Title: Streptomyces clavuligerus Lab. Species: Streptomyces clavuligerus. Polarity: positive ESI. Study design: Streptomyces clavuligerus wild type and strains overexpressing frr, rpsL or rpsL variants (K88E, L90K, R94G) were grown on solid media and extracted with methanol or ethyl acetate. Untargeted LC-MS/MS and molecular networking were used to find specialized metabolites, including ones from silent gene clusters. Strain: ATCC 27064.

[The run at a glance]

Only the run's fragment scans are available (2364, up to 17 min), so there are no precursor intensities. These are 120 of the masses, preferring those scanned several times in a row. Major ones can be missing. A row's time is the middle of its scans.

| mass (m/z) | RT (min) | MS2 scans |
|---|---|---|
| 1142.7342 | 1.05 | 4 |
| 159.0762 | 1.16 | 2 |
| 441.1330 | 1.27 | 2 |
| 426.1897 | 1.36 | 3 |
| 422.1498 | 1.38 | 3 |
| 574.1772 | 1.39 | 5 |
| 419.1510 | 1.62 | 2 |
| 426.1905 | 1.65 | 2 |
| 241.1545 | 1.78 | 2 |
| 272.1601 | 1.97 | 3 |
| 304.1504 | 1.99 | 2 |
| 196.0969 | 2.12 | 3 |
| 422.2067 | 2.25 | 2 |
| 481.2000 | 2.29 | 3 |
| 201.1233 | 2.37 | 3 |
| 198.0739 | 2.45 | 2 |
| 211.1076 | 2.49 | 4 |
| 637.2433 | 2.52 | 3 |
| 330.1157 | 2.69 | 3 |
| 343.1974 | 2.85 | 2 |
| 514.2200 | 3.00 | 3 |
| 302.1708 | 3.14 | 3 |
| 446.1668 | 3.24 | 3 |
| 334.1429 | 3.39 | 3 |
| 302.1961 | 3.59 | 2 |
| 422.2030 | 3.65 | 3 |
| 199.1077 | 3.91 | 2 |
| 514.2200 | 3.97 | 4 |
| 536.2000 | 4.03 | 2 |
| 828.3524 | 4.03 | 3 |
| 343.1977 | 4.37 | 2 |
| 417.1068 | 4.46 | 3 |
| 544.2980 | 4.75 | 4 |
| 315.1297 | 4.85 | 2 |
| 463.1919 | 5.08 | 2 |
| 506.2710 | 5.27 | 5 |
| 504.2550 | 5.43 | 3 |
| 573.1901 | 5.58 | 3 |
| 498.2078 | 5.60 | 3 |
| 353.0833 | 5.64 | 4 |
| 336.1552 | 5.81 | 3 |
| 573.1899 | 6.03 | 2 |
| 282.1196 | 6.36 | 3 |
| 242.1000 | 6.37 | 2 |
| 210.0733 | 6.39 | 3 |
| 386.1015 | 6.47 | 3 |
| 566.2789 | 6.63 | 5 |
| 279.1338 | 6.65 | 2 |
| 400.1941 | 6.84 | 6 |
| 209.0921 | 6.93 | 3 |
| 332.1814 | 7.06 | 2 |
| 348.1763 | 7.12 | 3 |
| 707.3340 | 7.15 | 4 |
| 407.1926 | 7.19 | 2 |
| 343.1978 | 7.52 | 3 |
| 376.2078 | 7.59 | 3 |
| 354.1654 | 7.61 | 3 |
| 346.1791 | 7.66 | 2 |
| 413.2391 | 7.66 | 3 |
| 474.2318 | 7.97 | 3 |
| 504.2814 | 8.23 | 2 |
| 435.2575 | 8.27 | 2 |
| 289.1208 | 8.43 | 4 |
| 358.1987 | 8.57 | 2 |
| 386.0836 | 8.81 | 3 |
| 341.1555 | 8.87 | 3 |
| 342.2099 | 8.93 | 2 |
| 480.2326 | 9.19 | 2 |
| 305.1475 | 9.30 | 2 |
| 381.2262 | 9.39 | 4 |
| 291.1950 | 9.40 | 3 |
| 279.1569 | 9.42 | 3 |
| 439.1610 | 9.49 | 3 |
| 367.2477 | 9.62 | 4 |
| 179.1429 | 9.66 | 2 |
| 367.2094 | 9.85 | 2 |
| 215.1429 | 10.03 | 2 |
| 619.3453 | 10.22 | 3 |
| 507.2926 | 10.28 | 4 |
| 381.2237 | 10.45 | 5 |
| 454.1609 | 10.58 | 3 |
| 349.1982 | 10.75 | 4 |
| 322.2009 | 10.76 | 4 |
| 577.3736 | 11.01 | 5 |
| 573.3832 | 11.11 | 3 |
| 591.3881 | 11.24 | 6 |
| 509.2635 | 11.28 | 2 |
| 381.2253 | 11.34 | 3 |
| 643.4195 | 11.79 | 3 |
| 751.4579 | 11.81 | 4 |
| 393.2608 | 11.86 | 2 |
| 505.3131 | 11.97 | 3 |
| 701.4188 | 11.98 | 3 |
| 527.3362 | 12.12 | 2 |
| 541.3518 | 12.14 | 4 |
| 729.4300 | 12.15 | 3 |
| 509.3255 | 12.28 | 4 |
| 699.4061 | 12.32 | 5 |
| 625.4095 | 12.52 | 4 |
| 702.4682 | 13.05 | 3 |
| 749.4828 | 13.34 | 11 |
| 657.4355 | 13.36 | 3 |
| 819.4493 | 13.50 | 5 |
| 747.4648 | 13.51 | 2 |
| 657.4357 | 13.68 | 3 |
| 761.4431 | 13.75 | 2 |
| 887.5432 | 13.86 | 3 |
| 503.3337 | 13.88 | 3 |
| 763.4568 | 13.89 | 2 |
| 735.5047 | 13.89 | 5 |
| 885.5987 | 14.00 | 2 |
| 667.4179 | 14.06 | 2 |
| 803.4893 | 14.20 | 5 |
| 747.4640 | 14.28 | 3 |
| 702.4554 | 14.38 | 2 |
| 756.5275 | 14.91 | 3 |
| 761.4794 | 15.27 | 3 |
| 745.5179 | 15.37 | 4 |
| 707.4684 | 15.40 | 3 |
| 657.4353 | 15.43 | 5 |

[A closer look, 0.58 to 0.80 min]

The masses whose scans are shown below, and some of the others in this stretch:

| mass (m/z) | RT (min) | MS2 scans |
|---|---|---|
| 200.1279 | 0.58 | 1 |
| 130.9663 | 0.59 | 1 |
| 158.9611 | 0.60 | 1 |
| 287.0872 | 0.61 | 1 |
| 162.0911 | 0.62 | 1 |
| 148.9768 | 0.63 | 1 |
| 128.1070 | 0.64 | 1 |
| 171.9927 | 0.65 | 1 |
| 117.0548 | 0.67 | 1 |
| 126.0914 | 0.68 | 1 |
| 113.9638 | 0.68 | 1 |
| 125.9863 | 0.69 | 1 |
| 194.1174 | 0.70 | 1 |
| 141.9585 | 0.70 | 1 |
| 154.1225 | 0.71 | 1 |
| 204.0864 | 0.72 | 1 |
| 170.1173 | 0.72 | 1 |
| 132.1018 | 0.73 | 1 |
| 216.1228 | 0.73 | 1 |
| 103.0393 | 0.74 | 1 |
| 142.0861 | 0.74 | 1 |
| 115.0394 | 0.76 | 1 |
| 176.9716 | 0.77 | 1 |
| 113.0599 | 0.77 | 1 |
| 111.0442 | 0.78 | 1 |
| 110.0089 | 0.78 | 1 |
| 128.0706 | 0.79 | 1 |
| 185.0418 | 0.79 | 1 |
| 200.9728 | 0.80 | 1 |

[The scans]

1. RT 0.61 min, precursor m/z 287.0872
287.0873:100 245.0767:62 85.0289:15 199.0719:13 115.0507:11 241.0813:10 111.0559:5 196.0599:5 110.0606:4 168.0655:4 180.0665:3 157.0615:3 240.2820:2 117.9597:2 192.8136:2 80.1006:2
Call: The ion is C11H15N2O7+. Estimated probability 0.99. Class: Carboxylic acids and derivatives.
Assigned peaks: m/z 85.0289 C4H5O2+; m/z 110.0606 C6H8NO+; m/z 111.0559 C5H7N2O+; m/z 115.0507 C4H7N2O2+; m/z 157.0615 C6H9N2O3+; m/z 168.0655 C8H10NO3+; m/z 180.0665 C9H10NO3+; m/z 196.0599 C9H10NO4+ loss of C2H5NO3; m/z 199.0719 C8H11N2O4+ loss of C3H4O3; m/z 241.0813 C10H13N2O5+ loss of CH2O2; m/z 245.0767 C9H13N2O6+ loss of C2H2O; m/z 287.0873 C11H15N2O7+ precursor

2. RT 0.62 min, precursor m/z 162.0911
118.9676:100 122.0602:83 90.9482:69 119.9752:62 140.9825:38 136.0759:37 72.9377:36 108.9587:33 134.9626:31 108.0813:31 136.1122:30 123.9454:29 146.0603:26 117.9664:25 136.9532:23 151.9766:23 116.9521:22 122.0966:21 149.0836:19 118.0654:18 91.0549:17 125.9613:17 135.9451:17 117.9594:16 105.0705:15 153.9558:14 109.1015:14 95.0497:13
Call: Likely formula C10H11NO ([M+H]+, ion C10H12NO+). Much of the strong signal is not assigned to this ion.

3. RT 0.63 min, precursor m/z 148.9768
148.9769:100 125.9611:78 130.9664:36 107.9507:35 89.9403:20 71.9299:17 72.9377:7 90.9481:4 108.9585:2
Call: Reads as inorganic or metal-containing ion. Estimated probability 0.80.

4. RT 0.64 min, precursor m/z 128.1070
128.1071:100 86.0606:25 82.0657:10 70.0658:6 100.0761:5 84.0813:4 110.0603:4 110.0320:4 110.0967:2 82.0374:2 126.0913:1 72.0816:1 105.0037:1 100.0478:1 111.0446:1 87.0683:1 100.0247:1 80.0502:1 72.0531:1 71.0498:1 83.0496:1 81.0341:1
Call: The ion is C7H14NO+. Estimated probability 0.95.
Assigned peaks: m/z 70.0658 C4H8N+ loss of C3H6O; m/z 72.0816 C4H10N+ loss of C3H4O; m/z 82.0657 C5H8N+ loss of C2H6O; m/z 84.0813 C5H10N+ loss of C2H4O; m/z 86.0606 C4H8NO+ loss of C3H6; m/z 100.0761 C5H10NO+ loss of C2H4; m/z 110.0967 C7H12N+ loss of H2O; m/z 128.1071 C7H14NO+ precursor

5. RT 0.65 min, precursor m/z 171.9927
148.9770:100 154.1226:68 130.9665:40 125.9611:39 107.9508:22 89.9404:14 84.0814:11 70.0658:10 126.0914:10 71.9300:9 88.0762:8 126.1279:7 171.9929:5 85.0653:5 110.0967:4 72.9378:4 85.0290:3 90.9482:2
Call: Reads as inorganic or metal-containing ion. Estimated probability 0.80.

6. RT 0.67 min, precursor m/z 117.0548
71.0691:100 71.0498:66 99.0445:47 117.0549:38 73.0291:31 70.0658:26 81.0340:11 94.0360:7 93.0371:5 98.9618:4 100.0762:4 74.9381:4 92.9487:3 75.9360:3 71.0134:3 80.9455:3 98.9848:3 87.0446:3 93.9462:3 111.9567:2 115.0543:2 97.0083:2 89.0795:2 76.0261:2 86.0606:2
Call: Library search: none. Formula: undetermined. Mass differences fit H2O to 99.0445, 2 H2O to 81.0340, CH2O2 to 71.0498. Low-mass fragments fit 99.0445 C5H7O2+.

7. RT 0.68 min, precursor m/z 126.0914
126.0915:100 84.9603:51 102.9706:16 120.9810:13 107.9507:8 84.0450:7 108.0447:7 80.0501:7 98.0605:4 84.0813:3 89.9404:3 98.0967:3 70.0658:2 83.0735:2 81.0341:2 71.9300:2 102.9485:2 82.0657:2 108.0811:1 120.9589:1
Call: Tentative composition C7H12NO+. May be an in-source fragment.

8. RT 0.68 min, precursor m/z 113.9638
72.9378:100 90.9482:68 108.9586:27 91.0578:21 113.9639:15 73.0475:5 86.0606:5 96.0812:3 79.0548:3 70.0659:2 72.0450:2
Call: Likely iron adduct ion: FeC2H4NO+. Estimated probability 0.97.

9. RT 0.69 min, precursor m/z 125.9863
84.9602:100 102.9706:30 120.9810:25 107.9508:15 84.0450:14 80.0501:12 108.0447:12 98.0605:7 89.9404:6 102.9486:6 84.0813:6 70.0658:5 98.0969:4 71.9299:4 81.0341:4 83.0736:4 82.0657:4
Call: Likely calcium adduct ion: CaC3H4NO2+. Estimated probability 0.65.

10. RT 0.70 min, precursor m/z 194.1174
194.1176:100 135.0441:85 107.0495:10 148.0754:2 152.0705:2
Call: Tentatively (4-carboxyphenyl)methyl-trimethylazanium, C[N+](C)(C)Cc1ccc(C(=O)O)cc1 or a related isomer (C11H16NO2, [M]+). Estimated probability 0.52.
Assigned peaks: m/z 107.0495 C7H7O+ loss of C4H9NO; m/z 135.0441 C8H7O2+ loss of C3H9N; m/z 194.1176 C11H16NO2+ precursor
Structure candidates for C11H16NO2 [M]+, most likely first: (4-carboxyphenyl)methyl-trimethylazanium, C[N+](C)(C)Cc1ccc(C(=O)O)cc1: 0.34; (3-carboxyphenyl)methyl-trimethylazanium, C[N+](C)(C)Cc1cccc(C(=O)O)c1: 0.06; other: 0.60

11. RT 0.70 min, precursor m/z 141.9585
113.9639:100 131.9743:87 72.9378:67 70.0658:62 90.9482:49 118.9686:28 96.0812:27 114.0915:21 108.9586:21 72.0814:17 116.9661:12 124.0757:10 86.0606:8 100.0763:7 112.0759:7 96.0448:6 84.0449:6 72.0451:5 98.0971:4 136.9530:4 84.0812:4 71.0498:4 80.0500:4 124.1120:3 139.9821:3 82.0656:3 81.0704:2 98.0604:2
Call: Reads as inorganic or metal-containing ion. Estimated probability 0.80.

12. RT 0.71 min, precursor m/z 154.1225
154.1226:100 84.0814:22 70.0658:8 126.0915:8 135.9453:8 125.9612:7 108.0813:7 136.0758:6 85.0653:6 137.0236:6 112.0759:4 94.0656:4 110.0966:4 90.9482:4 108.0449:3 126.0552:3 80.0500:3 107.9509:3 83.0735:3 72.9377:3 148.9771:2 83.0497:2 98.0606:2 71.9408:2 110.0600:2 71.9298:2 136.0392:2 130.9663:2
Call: The ion is C9H16NO+. Estimated probability 0.97.
Assigned peaks: m/z 70.0658 C4H8N+ loss of C5H8O; m/z 80.0500 C5H6N+ loss of C4H10O; m/z 83.0497 C5H7O+ loss of C4H9N; m/z 84.0814 C5H10N+ loss of C4H6O; m/z 85.0653 C5H9O+ loss of C4H7N; m/z 94.0656 C6H8N+ loss of C3H8O; m/z 98.0606 C5H8NO+ loss of C4H8; m/z 108.0813 C7H10N+ loss of C2H6O; m/z 110.0600 C6H8NO+ loss of C3H8; m/z 110.0966 C7H12N+ loss of C2H4O; m/z 112.0759 C6H10NO+ loss of C3H6; m/z 126.0915 C7H12NO+ loss of C2H4; m/z 154.1226 C9H16NO+ precursor

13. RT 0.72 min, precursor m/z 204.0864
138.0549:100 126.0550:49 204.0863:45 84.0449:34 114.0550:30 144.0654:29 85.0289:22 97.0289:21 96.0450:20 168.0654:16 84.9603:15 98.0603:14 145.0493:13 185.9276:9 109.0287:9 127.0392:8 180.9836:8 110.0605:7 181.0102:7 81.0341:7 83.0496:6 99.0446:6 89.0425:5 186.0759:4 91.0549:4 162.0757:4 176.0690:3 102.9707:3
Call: [M+H-H2O]+ of C8H15NO6; probably N-acetylglucosamine, CC(=O)NC1C(O)OC(CO)C(O)C1O or a near isomer. Estimated probability 0.74. Class: Organooxygen compounds.
Assigned peaks: m/z 81.0341 C5H5O+; m/z 83.0496 C5H7O+; m/z 84.0449 C4H6NO+; m/z 85.0289 C4H5O2+; m/z 91.0549 C7H7+; m/z 96.0450 C5H6NO+; m/z 97.0289 C5H5O2+; m/z 98.0603 C5H8NO+; m/z 99.0446 C5H7O2+; m/z 109.0287 C6H5O2+; m/z 110.0605 C6H8NO+ loss of C2H6O4; m/z 114.0550 C5H8NO2+ loss of C3H6O3; m/z 126.0550 C6H8NO2+ loss of C2H6O3; m/z 127.0392 C6H7O3+ loss of C2H7NO2; m/z 138.0549 C7H8NO2+; m/z 144.0654 C6H10NO3+ loss of C2H4O2; m/z 145.0493 C6H9O4+ loss of C2H5NO; m/z 168.0654 C8H10NO3+ loss of 2 H2O; m/z 186.0759 C8H12NO4+ loss of H2O; m/z 204.0863 C8H14NO5+ precursor
Structure candidates, most likely first: N-acetylglucosamine, CC(=O)NC1C(O)OC(CO)C(O)C1O as [M+H-H2O]+: 0.25; N-Acetyl-D-Mannosamine, CC(=O)NC(C=O)C(O)C(O)C(O)CO as [M+H-H2O]+: 0.08; CC1=NC2C(O1)OC(CO)C(O)C2O as [M+H]+: 0.05; CC(=O)NC1C(O)C(O)OC(CO)C1O as [M+H-H2O]+: 0.03; other: 0.59

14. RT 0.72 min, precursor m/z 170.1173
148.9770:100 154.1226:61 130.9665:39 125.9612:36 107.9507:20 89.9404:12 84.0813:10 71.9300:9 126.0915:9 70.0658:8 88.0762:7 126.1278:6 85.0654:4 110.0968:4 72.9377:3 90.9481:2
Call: Likely formula C9H15NO2 ([M+H]+, ion C9H16NO2+). Much of the strong signal is not assigned to this ion.

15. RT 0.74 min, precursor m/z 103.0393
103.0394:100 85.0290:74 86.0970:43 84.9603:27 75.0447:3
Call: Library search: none. Formula: undetermined. Mass differences fit H2O to 85.0290. Low-mass fragments fit 85.0290 C4H5O2+.

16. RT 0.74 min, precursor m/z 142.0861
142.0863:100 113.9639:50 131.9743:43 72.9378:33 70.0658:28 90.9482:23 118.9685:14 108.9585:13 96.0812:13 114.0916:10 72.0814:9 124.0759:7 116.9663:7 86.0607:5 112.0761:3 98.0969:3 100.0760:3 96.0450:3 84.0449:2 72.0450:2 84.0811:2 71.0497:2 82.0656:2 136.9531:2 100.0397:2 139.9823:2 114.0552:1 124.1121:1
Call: Tentative composition C7H12NO2+.

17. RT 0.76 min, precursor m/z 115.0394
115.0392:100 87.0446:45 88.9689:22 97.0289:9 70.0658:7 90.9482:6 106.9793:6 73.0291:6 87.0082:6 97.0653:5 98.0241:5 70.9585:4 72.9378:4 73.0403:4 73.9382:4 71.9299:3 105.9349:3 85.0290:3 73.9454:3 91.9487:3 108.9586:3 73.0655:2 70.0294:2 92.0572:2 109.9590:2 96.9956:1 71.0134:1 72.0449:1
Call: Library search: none. Formula: undetermined. Mass differences fit H2O to 97.0289, CO to 87.0446, C2H4 to 87.0082, C2H2O to 73.0291. Low-mass fragments fit 97.0289 C5H5O2+, 87.0446 C4H7O2+, 87.0082 C3H3O3+, 85.0290 C4H5O2+.

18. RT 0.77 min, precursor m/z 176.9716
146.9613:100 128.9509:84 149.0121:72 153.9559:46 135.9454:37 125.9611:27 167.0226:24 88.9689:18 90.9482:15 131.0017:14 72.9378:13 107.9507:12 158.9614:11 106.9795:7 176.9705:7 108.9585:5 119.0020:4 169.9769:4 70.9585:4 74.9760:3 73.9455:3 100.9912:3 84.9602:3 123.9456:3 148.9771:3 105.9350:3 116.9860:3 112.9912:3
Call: Likely iron adduct ion: FeC4H6N2ONa+. Estimated probability 0.93.

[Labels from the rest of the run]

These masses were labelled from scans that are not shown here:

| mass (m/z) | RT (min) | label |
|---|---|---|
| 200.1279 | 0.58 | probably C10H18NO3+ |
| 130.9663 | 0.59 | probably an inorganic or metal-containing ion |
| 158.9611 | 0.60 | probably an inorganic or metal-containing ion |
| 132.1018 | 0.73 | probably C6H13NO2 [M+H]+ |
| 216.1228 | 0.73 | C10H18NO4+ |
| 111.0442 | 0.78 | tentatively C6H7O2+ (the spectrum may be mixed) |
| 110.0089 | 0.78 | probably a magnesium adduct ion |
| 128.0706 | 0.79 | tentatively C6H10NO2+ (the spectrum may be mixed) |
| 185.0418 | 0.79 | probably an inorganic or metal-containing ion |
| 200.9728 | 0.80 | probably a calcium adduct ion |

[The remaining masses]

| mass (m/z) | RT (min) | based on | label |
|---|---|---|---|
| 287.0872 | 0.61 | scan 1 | C11H15N2O7+ |
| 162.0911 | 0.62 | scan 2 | probably C10H11NO [M+H]+ (the spectrum may be mixed) |
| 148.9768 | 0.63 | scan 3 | probably an inorganic or metal-containing ion |
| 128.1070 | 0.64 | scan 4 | C7H14NO+ |
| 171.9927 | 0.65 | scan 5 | probably an inorganic or metal-containing ion |
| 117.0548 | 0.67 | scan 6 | not assigned |
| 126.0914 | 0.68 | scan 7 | tentatively C7H12NO+ |
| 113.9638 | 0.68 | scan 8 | probably an iron adduct ion |
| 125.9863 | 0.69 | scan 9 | probably a calcium adduct ion |
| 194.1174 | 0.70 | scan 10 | tentatively (4-carboxyphenyl)methyl-trimethylazanium or an isomer, C11H16NO2 [M]+, usually a lab contaminant |
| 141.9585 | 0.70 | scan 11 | probably an inorganic or metal-containing ion |
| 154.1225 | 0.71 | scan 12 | C9H16NO+ |
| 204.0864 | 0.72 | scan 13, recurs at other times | likely N-acetylglucosamine or an isomer, C8H15NO6 [M+H-H2O]+ (perhaps background, or a peak's tail) |
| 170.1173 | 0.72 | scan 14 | probably C9H15NO2 [M+H]+ (the spectrum may be mixed) |
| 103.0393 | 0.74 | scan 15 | not assigned |
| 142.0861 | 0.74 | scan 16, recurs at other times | tentatively C7H12NO2+ (perhaps background, or a peak's tail) |
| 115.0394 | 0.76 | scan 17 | not assigned |
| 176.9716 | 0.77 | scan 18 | probably an iron adduct ion |
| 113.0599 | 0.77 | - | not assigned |